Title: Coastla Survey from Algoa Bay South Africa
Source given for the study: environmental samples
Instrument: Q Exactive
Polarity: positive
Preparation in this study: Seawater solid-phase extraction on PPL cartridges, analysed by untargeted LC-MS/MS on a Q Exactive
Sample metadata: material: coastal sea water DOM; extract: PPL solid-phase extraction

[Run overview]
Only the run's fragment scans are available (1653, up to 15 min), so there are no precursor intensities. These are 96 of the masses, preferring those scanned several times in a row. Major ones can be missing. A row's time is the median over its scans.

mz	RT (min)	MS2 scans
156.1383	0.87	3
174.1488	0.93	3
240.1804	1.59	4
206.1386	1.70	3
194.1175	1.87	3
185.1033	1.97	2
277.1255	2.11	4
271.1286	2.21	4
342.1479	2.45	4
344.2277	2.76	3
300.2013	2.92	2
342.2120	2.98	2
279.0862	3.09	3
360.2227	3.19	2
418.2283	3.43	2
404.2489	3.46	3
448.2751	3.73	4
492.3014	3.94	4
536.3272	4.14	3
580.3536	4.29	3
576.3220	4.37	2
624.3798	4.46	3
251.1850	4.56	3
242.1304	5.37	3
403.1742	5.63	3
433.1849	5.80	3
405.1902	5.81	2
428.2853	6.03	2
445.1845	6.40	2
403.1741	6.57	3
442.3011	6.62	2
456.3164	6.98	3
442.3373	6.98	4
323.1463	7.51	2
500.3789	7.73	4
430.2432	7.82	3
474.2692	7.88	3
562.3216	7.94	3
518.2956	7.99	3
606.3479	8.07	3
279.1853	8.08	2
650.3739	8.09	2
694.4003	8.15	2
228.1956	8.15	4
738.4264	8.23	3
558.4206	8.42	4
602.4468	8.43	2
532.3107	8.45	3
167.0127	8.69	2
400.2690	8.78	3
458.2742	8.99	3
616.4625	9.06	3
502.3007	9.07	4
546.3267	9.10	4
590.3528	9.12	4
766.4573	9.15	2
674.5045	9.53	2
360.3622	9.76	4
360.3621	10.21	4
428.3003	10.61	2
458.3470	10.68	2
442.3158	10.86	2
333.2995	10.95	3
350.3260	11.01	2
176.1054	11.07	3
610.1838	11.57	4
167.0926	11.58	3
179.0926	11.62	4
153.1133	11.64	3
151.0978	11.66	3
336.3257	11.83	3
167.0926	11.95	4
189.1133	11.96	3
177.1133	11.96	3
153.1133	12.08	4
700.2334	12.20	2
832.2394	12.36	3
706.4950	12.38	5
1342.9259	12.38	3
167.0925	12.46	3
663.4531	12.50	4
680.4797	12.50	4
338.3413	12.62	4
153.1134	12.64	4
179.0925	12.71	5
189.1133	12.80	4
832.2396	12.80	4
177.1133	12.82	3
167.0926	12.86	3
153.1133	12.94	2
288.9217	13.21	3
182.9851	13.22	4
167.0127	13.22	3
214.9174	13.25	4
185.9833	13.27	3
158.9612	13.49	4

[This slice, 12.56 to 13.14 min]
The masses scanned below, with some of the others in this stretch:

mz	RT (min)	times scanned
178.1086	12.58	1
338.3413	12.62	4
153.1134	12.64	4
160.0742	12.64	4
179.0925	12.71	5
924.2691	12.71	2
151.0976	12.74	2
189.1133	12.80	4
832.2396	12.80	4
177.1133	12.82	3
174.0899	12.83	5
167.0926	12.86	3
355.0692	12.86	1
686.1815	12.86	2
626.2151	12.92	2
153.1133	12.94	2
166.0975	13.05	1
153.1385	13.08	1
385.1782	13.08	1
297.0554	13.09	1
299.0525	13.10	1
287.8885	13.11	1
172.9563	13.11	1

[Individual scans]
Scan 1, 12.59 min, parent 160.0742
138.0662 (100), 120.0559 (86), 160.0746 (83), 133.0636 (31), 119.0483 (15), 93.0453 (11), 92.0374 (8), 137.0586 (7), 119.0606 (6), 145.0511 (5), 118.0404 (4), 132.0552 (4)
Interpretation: Precursor loses HCN to 133.0636. Small ions: 120.0559 C6H6N3+, 119.0606 C7H7N2+, 93.0453 C5H5N2+. Formula: undetermined. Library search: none.

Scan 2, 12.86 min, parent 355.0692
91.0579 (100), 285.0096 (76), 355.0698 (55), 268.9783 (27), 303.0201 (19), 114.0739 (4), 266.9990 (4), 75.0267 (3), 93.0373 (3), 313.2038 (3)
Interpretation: Reads as siloxane background ion. Confidence 0.95.

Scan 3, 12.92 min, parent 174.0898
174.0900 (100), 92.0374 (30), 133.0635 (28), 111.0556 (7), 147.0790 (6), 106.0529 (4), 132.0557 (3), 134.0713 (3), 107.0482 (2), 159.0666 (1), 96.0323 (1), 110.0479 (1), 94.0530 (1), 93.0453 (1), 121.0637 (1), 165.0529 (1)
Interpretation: Precursor loses HCN to 147.0790. Small ions: 134.0713 C7H8N3+, 132.0557 C7H6N3+. Formula: undetermined. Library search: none.

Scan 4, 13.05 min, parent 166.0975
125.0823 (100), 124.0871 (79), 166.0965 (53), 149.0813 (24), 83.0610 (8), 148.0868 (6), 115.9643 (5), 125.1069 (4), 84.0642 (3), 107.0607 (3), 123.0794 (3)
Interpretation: Ion C8H12N3O+, likely [M+H]+ of C8H11N3O; structure open.

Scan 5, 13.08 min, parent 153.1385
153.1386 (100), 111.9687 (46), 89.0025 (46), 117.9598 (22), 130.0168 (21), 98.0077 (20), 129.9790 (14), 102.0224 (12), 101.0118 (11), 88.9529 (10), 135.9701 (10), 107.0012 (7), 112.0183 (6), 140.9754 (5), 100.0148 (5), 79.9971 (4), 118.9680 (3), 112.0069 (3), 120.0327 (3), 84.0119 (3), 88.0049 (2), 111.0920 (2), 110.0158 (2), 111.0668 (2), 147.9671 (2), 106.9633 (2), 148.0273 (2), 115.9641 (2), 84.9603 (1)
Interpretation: Best ion formula, uncertain: C9H17N2+. This spectrum alone may not be enough to confirm it. Some main peaks are unassigned, so the spectrum may be mixed.

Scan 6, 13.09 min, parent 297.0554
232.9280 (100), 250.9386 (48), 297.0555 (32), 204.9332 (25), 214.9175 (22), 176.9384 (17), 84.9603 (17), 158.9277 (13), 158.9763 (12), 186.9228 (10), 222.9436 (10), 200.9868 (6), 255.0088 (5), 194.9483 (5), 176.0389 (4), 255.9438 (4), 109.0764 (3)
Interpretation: Composition C14H15Cl2N2O+; not identified further. Some main peaks are unassigned, so the spectrum may be mixed.

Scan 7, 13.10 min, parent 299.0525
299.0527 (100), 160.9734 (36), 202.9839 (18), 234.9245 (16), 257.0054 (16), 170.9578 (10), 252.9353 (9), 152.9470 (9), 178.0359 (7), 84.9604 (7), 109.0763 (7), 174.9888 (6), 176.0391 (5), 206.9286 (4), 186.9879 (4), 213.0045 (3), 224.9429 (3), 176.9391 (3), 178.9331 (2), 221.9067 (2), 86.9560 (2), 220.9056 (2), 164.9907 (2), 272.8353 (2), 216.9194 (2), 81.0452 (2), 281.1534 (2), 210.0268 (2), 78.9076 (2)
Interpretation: Best ion formula, uncertain: C14H15Cl2N2O+. The selected precursor is its M+2 isotope peak.

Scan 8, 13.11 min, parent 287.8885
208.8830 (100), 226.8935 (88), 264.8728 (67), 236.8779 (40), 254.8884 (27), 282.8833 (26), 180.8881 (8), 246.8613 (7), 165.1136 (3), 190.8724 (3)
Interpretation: Reads as inorganic or metal-containing ion. Confidence 0.80.

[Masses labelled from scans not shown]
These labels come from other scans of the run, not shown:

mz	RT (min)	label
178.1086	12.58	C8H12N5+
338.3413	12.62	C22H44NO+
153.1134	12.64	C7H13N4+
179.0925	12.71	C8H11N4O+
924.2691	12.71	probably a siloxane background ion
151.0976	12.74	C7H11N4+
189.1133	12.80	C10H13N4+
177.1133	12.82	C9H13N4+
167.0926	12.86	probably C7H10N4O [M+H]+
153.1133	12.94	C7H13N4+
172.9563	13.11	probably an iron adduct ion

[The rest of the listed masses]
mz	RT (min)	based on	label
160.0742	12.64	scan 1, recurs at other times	unknown (perhaps background, or a peak's tail)
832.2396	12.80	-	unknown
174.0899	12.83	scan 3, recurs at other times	unknown (perhaps background, or a peak's tail)
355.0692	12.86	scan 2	probably a siloxane background ion
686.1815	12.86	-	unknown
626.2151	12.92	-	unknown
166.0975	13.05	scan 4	probably C8H11N3O [M+H]+
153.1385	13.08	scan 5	tentatively C9H17N2+ (the spectrum may be mixed)
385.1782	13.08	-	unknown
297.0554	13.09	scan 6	probably C14H15Cl2N2O+ (the spectrum may be mixed)
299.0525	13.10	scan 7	perhaps an isotope peak of C14H15Cl2N2O+
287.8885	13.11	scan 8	probably an inorganic or metal-containing ion